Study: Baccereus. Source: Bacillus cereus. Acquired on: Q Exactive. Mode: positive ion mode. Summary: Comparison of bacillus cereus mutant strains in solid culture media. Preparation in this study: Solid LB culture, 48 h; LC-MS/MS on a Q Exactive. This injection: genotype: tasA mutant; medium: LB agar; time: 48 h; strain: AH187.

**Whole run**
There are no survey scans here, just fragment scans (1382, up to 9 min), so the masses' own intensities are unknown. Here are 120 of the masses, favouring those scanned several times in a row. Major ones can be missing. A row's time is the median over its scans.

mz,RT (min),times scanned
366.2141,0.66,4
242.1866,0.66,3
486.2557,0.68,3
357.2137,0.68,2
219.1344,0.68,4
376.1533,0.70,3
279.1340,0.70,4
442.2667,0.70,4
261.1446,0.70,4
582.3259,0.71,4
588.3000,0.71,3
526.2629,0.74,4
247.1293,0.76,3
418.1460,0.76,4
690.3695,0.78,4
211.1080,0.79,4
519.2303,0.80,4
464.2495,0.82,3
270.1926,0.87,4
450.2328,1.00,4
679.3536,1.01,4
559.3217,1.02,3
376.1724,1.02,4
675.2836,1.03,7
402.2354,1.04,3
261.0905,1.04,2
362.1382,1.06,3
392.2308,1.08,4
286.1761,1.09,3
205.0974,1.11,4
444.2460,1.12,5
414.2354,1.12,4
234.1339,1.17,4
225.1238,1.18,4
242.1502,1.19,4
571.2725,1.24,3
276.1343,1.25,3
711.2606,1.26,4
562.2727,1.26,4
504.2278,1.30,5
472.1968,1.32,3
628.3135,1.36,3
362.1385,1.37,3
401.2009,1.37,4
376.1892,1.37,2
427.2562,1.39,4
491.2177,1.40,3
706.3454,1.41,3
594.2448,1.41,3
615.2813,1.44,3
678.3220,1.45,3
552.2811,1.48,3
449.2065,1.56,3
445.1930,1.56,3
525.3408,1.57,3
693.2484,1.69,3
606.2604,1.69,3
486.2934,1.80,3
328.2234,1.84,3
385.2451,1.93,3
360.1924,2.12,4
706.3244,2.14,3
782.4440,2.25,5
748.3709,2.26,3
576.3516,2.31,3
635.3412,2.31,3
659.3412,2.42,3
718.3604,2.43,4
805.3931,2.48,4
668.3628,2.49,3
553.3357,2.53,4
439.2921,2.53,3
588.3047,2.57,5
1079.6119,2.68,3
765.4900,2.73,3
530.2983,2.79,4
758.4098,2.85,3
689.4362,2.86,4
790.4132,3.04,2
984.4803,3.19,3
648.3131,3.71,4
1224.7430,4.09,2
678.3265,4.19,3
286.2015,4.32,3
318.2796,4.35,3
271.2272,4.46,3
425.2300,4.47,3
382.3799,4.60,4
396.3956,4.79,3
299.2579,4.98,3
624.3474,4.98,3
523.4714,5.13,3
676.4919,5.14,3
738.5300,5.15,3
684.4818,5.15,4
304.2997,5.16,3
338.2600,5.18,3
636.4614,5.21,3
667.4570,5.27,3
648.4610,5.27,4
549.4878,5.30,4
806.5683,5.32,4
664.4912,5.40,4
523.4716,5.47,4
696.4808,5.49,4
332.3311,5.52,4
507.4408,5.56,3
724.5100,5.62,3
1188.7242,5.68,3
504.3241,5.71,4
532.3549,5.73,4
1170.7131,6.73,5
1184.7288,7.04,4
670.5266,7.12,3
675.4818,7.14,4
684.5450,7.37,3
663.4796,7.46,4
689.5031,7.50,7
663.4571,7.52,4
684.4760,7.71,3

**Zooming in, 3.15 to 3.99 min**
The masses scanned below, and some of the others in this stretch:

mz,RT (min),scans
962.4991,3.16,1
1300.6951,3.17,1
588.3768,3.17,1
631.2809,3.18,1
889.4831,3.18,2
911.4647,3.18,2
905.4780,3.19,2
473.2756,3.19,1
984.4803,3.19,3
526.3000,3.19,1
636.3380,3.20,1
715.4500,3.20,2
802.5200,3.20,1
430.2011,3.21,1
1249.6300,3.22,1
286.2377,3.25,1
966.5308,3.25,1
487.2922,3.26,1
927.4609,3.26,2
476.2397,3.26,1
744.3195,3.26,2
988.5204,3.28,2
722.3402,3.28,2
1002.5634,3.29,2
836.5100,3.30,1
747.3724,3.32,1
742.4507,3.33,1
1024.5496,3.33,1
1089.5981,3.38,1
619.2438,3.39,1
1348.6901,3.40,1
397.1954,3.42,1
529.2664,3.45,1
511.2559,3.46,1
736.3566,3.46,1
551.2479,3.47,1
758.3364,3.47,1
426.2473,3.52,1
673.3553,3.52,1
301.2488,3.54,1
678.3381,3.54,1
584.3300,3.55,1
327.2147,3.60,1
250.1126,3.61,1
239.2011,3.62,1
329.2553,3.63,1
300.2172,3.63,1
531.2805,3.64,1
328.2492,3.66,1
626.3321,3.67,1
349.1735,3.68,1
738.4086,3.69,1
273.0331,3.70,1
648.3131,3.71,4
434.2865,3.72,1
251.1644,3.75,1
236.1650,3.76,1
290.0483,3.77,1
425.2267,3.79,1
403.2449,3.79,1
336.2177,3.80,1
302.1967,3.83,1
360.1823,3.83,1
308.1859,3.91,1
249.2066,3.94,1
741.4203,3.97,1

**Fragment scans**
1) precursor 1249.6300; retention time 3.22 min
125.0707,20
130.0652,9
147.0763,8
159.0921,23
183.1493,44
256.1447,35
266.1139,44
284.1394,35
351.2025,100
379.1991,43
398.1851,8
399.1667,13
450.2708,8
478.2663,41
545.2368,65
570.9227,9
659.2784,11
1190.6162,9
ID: By mass alone: 159.0921 C10H11N2+, 147.0763 C5H11N2O3+, 130.0652 C9H8N+, 125.0707 C6H9N2O+. No formula scored well. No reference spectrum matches.

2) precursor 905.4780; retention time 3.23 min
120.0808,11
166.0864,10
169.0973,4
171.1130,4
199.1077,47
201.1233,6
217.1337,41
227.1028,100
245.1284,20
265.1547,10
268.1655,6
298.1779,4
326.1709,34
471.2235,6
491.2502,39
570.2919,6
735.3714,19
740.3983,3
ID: [M+H]+ of C46H64N8O11; a weak lead is CC(NC(=O)C(N)C(C)C)C(=O)N1CCCC1C(=O)NC(Cc1ccccc1)C(=O)N1CCCC1C(=O)NC(CCC(=O)O)C(=O)NC(C(=O)NC(Cc1ccccc1)C(=O)O)C(C)C or something close to it. (p = 0.52).
Assigned peaks:
  735.3714 C38H51N6O9+
  326.1709 C15H24N3O5+
  298.1779 C15H20N7+
  268.1655 C13H22N3O3+
  265.1547 C14H21N2O3+
  245.1284 C14H17N2O2+
  227.1028 C10H15N2O4+
  217.1337 C13H17N2O+
  201.1233 C9H17N2O3+
  199.1077 C9H15N2O3+
  171.1130 C8H15N2O2+
  166.0864 C9H12NO2+
  120.0808 C8H10N+
Structure candidates for C46H64N8O11 [M+H]+, most likely first:
  CC(NC(=O)C(N)C(C)C)C(=O)N1CCCC1C(=O)NC(Cc1ccccc1)C(=O)N1CCCC1C(=O)NC(CCC(=O)O)C(=O)NC(C(=O)NC(Cc1ccccc1)C(=O)O)C(C)C 24%
  not listed 76%

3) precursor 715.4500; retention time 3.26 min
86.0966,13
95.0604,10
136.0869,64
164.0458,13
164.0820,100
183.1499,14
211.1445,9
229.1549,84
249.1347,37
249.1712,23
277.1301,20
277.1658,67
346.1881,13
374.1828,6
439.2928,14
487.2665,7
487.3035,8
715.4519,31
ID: By mass alone: 136.0869 C7H10N3+, 95.0604 C5H7N2+, 86.0966 C5H12N+. Candidate ion formulas, none certain: C35H63N4O11+ 0.13. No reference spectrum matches.

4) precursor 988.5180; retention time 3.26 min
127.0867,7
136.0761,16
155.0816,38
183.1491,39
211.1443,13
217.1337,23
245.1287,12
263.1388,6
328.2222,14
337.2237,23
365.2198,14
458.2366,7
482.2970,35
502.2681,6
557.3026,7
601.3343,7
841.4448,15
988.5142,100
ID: By mass alone: 155.0816 C7H11N2O2+, 136.0761 C8H10NO+, 127.0867 C6H11N2O+. No formula scored well. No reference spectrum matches.

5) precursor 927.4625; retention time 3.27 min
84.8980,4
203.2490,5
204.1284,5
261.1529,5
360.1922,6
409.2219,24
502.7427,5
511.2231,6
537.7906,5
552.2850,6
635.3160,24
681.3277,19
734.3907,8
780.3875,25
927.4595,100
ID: Appears at about the same time as scan 2, and the two masses fit one molecule, C46H64N8O11, as [M+H]+ there and [M+Na]+ here. So this ion is probably C46H64N8NaO11+.
Assigned peaks:
  927.4595 C46H64N8NaO11+ (precursor)
  261.1529 C8H22N4NaO4+

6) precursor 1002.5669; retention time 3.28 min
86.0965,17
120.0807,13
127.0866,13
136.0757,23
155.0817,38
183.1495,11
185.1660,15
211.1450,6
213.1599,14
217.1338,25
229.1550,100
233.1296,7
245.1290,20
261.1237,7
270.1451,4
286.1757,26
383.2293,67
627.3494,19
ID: Ion C52H76N9O11+, likely [M+H]+ of C52H75N9O11; structure open. (p = 0.75).
Assigned peaks:
  286.1757 C13H24N3O4+
  270.1451 C12H20N3O4+
  261.1237 C14H17N2O3+
  245.1290 C14H17N2O2+
  233.1296 C13H17N2O2+
  229.1550 C11H21N2O3+
  217.1338 C13H17N2O+
  213.1599 C11H21N2O2+
  211.1450 C11H19N2O2+
  185.1660 C10H21N2O+
  183.1495 C10H19N2O+
  155.0817 C7H11N2O2+
  136.0757 C8H10NO+
  127.0866 C6H11N2O+
  120.0807 C8H10N+
  86.0965 C5H12N+

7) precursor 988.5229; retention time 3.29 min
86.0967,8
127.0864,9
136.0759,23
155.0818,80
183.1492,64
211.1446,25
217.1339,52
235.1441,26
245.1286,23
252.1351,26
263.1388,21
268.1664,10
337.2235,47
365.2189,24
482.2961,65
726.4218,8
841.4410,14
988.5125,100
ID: By mass alone: 155.0818 C7H11N2O2+, 136.0759 C8H10NO+, 127.0864 C6H11N2O+, 86.0967 C5H12N+. No formula scored well. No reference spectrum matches.

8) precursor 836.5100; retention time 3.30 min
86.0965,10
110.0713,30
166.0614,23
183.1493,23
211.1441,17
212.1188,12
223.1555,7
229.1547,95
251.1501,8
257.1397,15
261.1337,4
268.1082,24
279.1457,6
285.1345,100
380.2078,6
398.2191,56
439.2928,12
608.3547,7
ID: By mass alone: 110.0713 C5H8N3+, 86.0965 C5H12N+. No formula scored well. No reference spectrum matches.

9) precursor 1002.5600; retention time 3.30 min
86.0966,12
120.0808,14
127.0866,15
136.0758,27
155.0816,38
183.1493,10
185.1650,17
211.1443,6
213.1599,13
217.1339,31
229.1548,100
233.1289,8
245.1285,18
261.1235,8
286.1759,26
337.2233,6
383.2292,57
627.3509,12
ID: By mass alone: 155.0816 C7H11N2O2+, 136.0758 C8H10NO+, 127.0866 C6H11N2O+, 120.0808 C8H10N+, 86.0966 C5H12N+. No formula scored well. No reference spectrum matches.

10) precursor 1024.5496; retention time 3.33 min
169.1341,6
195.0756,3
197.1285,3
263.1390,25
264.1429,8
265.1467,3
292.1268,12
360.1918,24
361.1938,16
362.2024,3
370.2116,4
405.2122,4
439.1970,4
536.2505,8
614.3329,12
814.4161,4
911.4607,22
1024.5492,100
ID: Tentative composition C52H75N9NaO11+. This scan alone may not settle the call. (p = 0.71).
Assigned peaks:
  1024.5492 C52H75N9NaO11+ (precursor)
  263.1390 C14H19N2O3+
  197.1285 C10H17N2O2+
  195.0756 C7H9N5O2+•
  169.1341 C9H17N2O+

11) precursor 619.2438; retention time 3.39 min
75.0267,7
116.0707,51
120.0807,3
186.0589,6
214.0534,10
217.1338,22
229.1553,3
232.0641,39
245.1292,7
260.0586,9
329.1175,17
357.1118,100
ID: Tentative composition C29H39N4O9S+. (p = 0.69).
Assigned peaks:
  357.1118 C15H21N2O6S+
  260.0586 C10H14NO5S+
  245.1292 C14H17N2O2+
  232.0641 C9H14NO4S+
  217.1338 C13H17N2O+
  214.0534 C9H12NO3S+
  186.0589 C8H12NO2S+
  116.0707 C5H10NO2+
  75.0267 C3H7S+

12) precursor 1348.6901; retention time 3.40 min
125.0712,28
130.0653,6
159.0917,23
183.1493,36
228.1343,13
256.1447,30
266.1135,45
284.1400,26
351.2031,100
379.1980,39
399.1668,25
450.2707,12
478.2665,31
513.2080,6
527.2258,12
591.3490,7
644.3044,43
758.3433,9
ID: Tentative composition C63H94N15O18+. (p = 0.61).
Assigned peaks:
  284.1400 C16H18N3O2+
  266.1135 C12H16N3O4+
  256.1447 C15H18N3O+
  228.1343 C10H18N3O3+
  183.1493 C10H19N2O+
  159.0917 C10H11N2+
  130.0653 C9H8N+
  125.0712 C6H9N2O+

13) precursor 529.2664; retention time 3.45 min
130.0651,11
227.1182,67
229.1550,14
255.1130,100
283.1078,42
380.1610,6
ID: Ion C27H37N4O7+, likely [M+H]+ of C27H36N4O7; structure open. This ion alone may not settle the call. (p = 0.80).
Assigned peaks:
  380.1610 C21H22N3O4+
  283.1078 C16H15N2O3+
  255.1130 C15H15N2O2+
  229.1550 C11H21N2O3+
  227.1182 C14H15N2O+
  130.0651 C9H8N+

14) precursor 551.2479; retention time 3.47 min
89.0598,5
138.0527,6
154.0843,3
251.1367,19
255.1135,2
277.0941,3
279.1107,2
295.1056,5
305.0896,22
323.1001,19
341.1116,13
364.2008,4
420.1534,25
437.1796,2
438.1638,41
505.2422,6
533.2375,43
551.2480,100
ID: Elutes with scan 13, and the two masses fit one molecule, C27H36N4O7, as [M+H]+ there and [M+Na]+ here. That would make the ion C27H36N4NaO7+.
Assigned peaks:
  551.2480 C27H36N4NaO7+ (precursor)
  533.2375 C27H34N4NaO6+
  505.2422 C26H34N4NaO5+
  438.1638 C21H25N3NaO6+
  437.1796 C21H26N4NaO5+
  420.1534 C21H23N3NaO5+
  341.1116 C16H18N2NaO5+
  305.0896 C16H14N2NaO3+
  295.1056 C15H16N2NaO3+
  279.1107 C15H16N2NaO2+
  255.1135 C15H15N2O2+
  251.1367 C11H20N2NaO3+
  154.0843 C6H13NNaO2+
  138.0527 C5H9NNaO2+

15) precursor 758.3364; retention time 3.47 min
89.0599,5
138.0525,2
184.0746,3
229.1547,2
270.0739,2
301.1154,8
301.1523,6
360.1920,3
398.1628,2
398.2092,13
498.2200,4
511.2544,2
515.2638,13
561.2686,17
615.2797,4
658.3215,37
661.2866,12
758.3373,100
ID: Ion C38H49N5NaO10+, likely [M+Na]+ of C38H49N5O10; structure open. (p = 0.80).
Assigned peaks:
  758.3373 C38H49N5NaO10+ (precursor)
  360.1920 C19H26N3O4+
  301.1523 C15H22N2NaO3+
  270.0739 C13H13NNaO4+
  229.1547 C11H21N2O3+
  138.0525 C5H9NNaO2+

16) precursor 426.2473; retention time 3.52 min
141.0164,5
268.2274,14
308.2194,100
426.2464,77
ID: Candidate ion formulas, none certain: C20H37NNaO7+ 0.21. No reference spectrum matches.

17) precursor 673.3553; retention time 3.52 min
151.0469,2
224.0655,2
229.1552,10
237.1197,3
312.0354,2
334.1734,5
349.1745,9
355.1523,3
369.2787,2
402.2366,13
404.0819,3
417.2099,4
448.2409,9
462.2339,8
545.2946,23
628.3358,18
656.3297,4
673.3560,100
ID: Tentative composition C31H50N6NaO9+. (p = 0.51).
Assigned peaks:
  673.3560 C31H50N6NaO9+ (precursor)
  656.3297 C31H47N5NaO9+
  404.0819 C14H15N5NaO8+
  369.2787 C25H37O2+
  237.1197 C7H17N4O5+
  229.1552 C11H21N2O3+

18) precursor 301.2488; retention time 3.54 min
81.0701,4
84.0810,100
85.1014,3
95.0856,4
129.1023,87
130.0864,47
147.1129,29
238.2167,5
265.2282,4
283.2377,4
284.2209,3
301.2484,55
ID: [M+H]+ of C16H32N2O3; best candidate, uncertain: Lys-C10:0, CCCCCCCCCC(=O)NC(CCCCN)C(=O)O. (p = 0.65).
Assigned peaks:
  301.2484 C16H33N2O3+ (precursor)
  283.2377 C16H31N2O2+
  265.2282 C16H29N2O+
  238.2167 C15H28NO+
  147.1129 C6H15N2O2+
  130.0864 C6H12NO2+
  129.1023 C6H13N2O+
  84.0810 C5H10N+
Structure candidates for C16H32N2O3 [M+H]+, most likely first:
  Lys-C10:0, CCCCCCCCCC(=O)NC(CCCCN)C(=O)O 65%
  not listed 35%

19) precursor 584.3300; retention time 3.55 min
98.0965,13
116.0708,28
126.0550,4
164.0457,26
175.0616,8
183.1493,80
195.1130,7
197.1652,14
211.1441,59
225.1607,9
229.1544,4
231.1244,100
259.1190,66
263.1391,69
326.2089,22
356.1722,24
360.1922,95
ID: By mass alone: 116.0708 C5H10NO2+, 98.0965 C6H12N+. No formula scored well. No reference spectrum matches.

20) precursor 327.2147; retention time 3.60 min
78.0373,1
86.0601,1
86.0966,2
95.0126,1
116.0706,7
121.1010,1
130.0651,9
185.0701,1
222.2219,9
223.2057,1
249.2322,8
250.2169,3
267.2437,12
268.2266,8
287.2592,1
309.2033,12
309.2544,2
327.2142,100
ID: Losses from the precursor: H2O to 309.2033. By mass alone: 130.0651 C9H8N+, 121.1010 C9H13+, 116.0706 C5H10NO2+, 95.0126 C5H3O2+, 86.0966 C5H12N+, 86.0601 C4H8NO+. No formula scored well. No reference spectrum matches.

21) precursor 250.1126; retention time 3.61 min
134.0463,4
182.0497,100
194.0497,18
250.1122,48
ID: [M+H]+ of C11H15N5S; best candidate, uncertain: N-(3-methylbut-2-enyl)-2-methylsulfanyl-7H-purin-6-amine, CSc1nc(NCC=C(C)C)c2[nH]cnc2n1. (p = 0.61).
Assigned peaks:
  250.1122 C11H16N5S+ (precursor)
  194.0497 C7H8N5S+
  182.0497 C6H8N5S+
Structure candidates for C11H15N5S [M+H]+, most likely first:
  N-(3-methylbut-2-enyl)-2-methylsulfanyl-7H-purin-6-amine, CSc1nc(NCC=C(C)C)c2[nH]cnc2n1 61%
  not listed 39%

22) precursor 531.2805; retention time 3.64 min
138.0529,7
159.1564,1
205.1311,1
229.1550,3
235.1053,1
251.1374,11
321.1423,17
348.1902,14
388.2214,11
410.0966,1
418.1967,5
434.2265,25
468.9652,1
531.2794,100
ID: Ion C25H40N4NaO7+, likely [M+Na]+ of C25H40N4O7; structure open. (p = 0.97).
Assigned peaks:
  531.2794 C25H40N4NaO7+ (precursor)
  434.2265 C20H33N3NaO6+
  388.2214 C19H31N3NaO4+
  348.1902 C16H27N3NaO4+
  321.1423 C14H22N2NaO5+
  251.1374 C11H20N2NaO3+
  235.1053 C10H16N2NaO3+
  229.1550 C11H21N2O3+
  138.0529 C5H9NNaO2+

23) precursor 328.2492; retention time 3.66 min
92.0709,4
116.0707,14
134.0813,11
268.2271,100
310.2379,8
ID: Tentative composition C18H34NO4+. (p = 0.58).
Assigned peaks:
  310.2379 C18H32NO3+
  268.2271 C16H30NO2+
  134.0813 C5H12NO3+
  116.0707 C5H10NO2+

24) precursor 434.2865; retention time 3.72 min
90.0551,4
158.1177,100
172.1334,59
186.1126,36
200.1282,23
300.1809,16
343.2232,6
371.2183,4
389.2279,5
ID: Ion C20H40N3O7+, likely [M+NH4]+ of C20H36N2O7; structure open. (p = 0.97).
Assigned peaks:
  389.2279 C18H33N2O7+
  343.2232 C17H31N2O5+
  300.1809 C15H26NO5+
  200.1282 C10H18NO3+
  186.1126 C9H16NO3+
  172.1334 C9H18NO2+
  158.1177 C8H16NO2+
  90.0551 C3H8NO2+
Structure candidates for C20H36N2O7 [M+NH4]+, most likely first:
  CC(C)C(O)C(=O)NC(C(=O)OC(C(=O)NC(C(=O)O)C(C)C)C(C)C)C(C)C (in silico) 10%
  not listed 90%

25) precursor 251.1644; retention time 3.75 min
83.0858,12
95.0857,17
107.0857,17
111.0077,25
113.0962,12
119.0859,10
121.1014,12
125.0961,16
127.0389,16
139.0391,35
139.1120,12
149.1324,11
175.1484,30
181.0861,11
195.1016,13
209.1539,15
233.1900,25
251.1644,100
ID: Composition C15H23O3+; not identified further. (p = 0.99).
Assigned peaks:
  251.1644 C15H23O3+ (precursor)
  209.1539 C13H21O2+
  195.1016 C11H15O3+
  181.0861 C10H13O3+
  175.1484 C13H19+
  149.1324 C11H17+
  139.1120 C9H15O+
  139.0391 C7H7O3+
  127.0389 C6H7O3+
  125.0961 C8H13O+
  121.1014 C9H13+
  119.0859 C9H11+
  113.0962 C7H13O+
  111.0077 C5H3O3+
  107.0857 C8H11+
  95.0857 C7H11+
  83.0858 C6H11+
Structure candidates for C15H22O3 [M+H]+, most likely first:
  6-dec-9-enyl-4-hydroxypyran-2-one, C=CCCCCCCCCc1cc(O)cc(=O)o1 19%
  not listed 81%

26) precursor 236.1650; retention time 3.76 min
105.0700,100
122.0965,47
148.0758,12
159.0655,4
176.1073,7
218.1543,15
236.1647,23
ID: Ion C14H22NO2+, likely [M+H]+ of C14H21NO2; structure open. (p = 0.99).
Assigned peaks:
  236.1647 C14H22NO2+ (precursor)
  218.1543 C14H20NO+
  176.1073 C11H14NO+
  148.0758 C9H10NO+
  122.0965 C8H12N+
  105.0700 C8H9+
Structure candidates for C14H21NO2 [M+H]+, most likely first:
  CCCC(O)CC(=O)NCCc1ccccc1 (in silico) 14%
  CC(C)C(O)CC(=O)NCCc1ccccc1 (in silico) 4%
  CC(C)CC(O)C(=O)NCCc1ccccc1 (in silico) 3%
  not listed 79%

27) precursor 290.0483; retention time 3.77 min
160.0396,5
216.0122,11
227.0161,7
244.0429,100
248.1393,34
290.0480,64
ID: Ion C14H12NO4S+, likely [M+H]+ of C14H11NO4S; structure open. (p = 0.85).
Assigned peaks:
  290.0480 C14H12NO4S+ (precursor)
  244.0429 C13H10NO2S+
  227.0161 C13H7O2S+
  216.0122 C11H6NO2S+
  160.0396 C9H6NO2+

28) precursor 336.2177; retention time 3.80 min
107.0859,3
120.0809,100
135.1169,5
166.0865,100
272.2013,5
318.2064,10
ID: Ion C19H30NO4+, likely [M+H]+ of C19H29NO4; structure open. (p = 0.99).
Assigned peaks:
  318.2064 C19H28NO3+
  272.2013 C18H26NO+
  166.0865 C9H12NO2+
  135.1169 C10H15+
  120.0809 C8H10N+
Structure candidates for C19H29NO4 [M+H]+, most likely first:
  CC(O)CCCCCCCC(=O)NC(Cc1ccccc1)C(=O)O (in silico) 9%
  3-hydroxydecanoyl phenylalanine, CCCCCCCC(O)CC(=O)NC(Cc1ccccc1)C(=O)O (in silico) 4%
  not listed 87%

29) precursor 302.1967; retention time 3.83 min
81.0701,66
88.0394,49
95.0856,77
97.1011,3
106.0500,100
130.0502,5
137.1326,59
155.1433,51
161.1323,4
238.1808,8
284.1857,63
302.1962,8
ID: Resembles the [M+H]+ spectrum of Ser-C10:0 (CCCCCCCCCC(=O)NC(CO)C(=O)O, m/z 260.1856); the precursor differs by +C2H2O. That gives C15H27NO5 ([M+H]+). The scaffold is a hypothesis.
Assigned peaks:
  302.1962 C15H28NO5+ (precursor)
  284.1857 C15H26NO4+
  238.1808 C14H24NO2+
  155.1433 C10H19O+
  137.1326 C10H17+
  130.0502 C5H8NO3+
  106.0500 C3H8NO3+
  97.1011 C7H13+
  95.0856 C7H11+
  88.0394 C3H6NO2+
  81.0701 C6H9+

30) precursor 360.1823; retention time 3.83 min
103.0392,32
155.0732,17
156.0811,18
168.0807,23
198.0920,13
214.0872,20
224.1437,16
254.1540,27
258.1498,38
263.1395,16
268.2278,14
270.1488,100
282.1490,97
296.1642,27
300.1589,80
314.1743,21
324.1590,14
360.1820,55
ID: Ion C20H26NO5+, likely [M+H]+ of C20H25NO5; structure open. (p = 0.98).
Assigned peaks:
  360.1820 C20H26NO5+ (precursor)
  324.1590 C20H22NO3+
  314.1743 C19H24NO3+
  300.1589 C18H22NO3+
  296.1642 C19H22NO2+
  282.1490 C18H20NO2+
  270.1488 C17H20NO2+
  258.1498 C16H20NO2+
  254.1540 C17H20NO+
  224.1437 C16H18N+
  214.0872 C13H12NO2+
  198.0920 C13H12NO+
  168.0807 C12H10N+
  156.0811 C11H10N+
  155.0732 C11H9N+•
  103.0392 C4H7O3+

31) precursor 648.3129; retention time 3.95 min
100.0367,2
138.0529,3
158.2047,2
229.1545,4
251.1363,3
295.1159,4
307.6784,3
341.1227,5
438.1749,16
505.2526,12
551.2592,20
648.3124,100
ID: Ion C31H43N7NaO7+, likely [M+Na]+ of C31H43N7O7; structure open. (p = 0.97).
Assigned peaks:
  648.3124 C31H43N7NaO7+ (precursor)
  551.2592 C26H36N6NaO6+
  505.2526 C25H34N6NaO4+
  341.1227 C15H18N4NaO4+
  251.1363 C11H20N2NaO3+
  229.1545 C11H21N2O3+
  100.0367 C2H7NNaO2+

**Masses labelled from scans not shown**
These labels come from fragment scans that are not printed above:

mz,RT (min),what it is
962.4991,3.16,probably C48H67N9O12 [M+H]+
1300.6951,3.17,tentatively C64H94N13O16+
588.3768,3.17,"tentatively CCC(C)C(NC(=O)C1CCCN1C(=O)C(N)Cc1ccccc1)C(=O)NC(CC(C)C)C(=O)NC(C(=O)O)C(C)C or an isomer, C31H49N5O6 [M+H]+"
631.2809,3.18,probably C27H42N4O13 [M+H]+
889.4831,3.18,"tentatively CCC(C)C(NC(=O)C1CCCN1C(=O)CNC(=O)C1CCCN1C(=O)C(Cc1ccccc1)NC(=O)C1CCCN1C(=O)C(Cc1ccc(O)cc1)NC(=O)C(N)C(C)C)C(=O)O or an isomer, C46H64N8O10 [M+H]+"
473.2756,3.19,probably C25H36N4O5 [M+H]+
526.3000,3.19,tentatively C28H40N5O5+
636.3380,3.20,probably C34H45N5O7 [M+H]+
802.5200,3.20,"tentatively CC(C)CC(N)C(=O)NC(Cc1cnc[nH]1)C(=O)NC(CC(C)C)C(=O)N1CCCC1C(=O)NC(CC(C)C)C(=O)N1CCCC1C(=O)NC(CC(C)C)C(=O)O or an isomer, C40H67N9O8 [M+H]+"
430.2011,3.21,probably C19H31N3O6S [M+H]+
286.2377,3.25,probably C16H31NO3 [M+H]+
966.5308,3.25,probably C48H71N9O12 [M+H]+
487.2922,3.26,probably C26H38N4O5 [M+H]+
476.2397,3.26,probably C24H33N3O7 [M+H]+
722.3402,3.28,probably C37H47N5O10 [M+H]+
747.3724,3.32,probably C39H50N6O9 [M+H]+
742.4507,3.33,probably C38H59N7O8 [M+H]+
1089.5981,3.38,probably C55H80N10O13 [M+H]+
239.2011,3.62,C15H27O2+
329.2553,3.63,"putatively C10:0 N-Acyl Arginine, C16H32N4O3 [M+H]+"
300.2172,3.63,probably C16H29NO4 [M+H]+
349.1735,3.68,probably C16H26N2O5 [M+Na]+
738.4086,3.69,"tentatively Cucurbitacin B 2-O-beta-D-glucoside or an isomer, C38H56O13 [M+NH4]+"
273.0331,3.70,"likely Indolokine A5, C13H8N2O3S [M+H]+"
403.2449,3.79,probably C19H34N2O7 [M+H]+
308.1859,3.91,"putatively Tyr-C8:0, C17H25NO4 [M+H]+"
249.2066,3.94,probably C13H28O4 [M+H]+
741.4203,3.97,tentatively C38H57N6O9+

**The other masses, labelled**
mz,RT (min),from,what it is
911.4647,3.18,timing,probably [M+Na]+ of the molecule that gives 889.4831 (C46H64N8O10)
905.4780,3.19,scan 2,"tentatively CC(NC(=O)C(N)C(C)C)C(=O)N1CCCC1C(=O)NC(Cc1ccccc1)C(=O)N1CCCC1C(=O)NC(CCC(=O)O)C(=O)NC(C(=O)NC(Cc1ccccc1)C(=O)O)C(C)C or an isomer, C46H64N8O11 [M+H]+"
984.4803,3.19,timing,probably [M+Na]+ of the molecule that gives 962.4991 (C48H67N9O12)
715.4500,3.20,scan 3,unlabelled
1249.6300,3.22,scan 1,unlabelled
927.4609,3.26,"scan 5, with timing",probably [M+Na]+ of the molecule that gives 905.4780 (C46H64N8O11)
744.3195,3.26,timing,probably [M+Na]+ of the molecule that gives 722.3402 (C37H47N5O10)
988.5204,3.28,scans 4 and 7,unlabelled
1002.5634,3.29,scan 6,probably C52H75N9O11 [M+H]+
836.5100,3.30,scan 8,unlabelled
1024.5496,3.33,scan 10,tentatively C52H75N9NaO11+
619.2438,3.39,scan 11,tentatively C29H39N4O9S+
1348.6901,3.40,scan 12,tentatively C63H94N15O18+
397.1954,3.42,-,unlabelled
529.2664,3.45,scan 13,probably C27H36N4O7 [M+H]+
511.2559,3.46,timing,probably [M+H-H2O]+ of the molecule that gives 529.2664 (C27H36N4O7)
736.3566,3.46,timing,probably [M+H]+ of the molecule that gives 758.3364 (C38H49N5O10)
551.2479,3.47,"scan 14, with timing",probably [M+Na]+ of the molecule that gives 529.2664 (C27H36N4O7)
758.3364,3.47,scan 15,probably C38H49N5O10 [M+Na]+
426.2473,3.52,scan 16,unlabelled
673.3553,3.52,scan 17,tentatively C31H50N6NaO9+
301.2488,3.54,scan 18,"tentatively Lys-C10:0, C16H32N2O3 [M+H]+"
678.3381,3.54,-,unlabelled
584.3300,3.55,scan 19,unlabelled
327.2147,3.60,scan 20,unlabelled
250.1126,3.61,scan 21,"tentatively N-(3-methylbut-2-enyl)-2-methylsulfanyl-7H-purin-6-amine, C11H15N5S [M+H]+"
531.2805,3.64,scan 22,probably C25H40N4O7 [M+Na]+
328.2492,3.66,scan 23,tentatively C18H34NO4+
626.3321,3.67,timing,probably [M+H]+ of the molecule that gives 648.3131 (C31H43N7O7)
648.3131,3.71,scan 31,probably C31H43N7O7 [M+Na]+
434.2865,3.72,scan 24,probably C20H36N2O7 [M+NH4]+
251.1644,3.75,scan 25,C15H23O3+
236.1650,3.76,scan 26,probably C14H21NO2 [M+H]+
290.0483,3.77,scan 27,probably C14H11NO4S [M+H]+
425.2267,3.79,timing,probably [M+Na]+ of the molecule that gives 403.2449 (C19H34N2O7)
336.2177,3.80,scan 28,probably C19H29NO4 [M+H]+
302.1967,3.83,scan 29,probably C15H27NO5 [M+H]+
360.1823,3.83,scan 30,probably C20H25NO5 [M+H]+

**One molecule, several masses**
- At 3.16 min, 2 masses probably come from one molecule, C48H67N9O12: 962.4991 [M+H]+ and 984.4803 [M+Na]+.
- At 3.18 min, 2 masses probably come from one molecule, tentatively CCC(C)C(NC(=O)C1CCCN1C(=O)CNC(=O)C1CCCN1C(=O)C(Cc1ccccc1)NC(=O)C1CCCN1C(=O)C(Cc1ccc(O)cc1)NC(=O)C(N)C(C)C)C(=O)O or an isomer (C46H64N8O10): 889.4831 [M+H]+ and 911.4647 [M+Na]+.
- At 3.19 min, 2 masses probably come from one molecule, tentatively CC(NC(=O)C(N)C(C)C)C(=O)N1CCCC1C(=O)NC(Cc1ccccc1)C(=O)N1CCCC1C(=O)NC(CCC(=O)O)C(=O)NC(C(=O)NC(Cc1ccccc1)C(=O)O)C(C)C or an isomer (C46H64N8O11): 905.4780 [M+H]+ and 927.4609 [M+Na]+.
- At 3.28 min, 2 masses probably come from one molecule, C37H47N5O10: 722.3402 [M+H]+ and 744.3195 [M+Na]+.
- At 3.45 min, 3 masses probably come from one molecule, C27H36N4O7: 529.2664 [M+H]+, 551.2479 [M+Na]+ and 511.2559 [M+H-H2O]+.
- At 3.47 min, 2 masses probably come from one molecule, C38H49N5O10: 758.3364 [M+Na]+ and 736.3566 [M+H]+.
- At 3.71 min, 2 masses probably come from one molecule, C31H43N7O7: 648.3131 [M+Na]+ and 626.3321 [M+H]+.
- At 3.79 min, 2 masses probably come from one molecule, C19H34N2O7: 403.2449 [M+H]+ and 425.2267 [M+Na]+.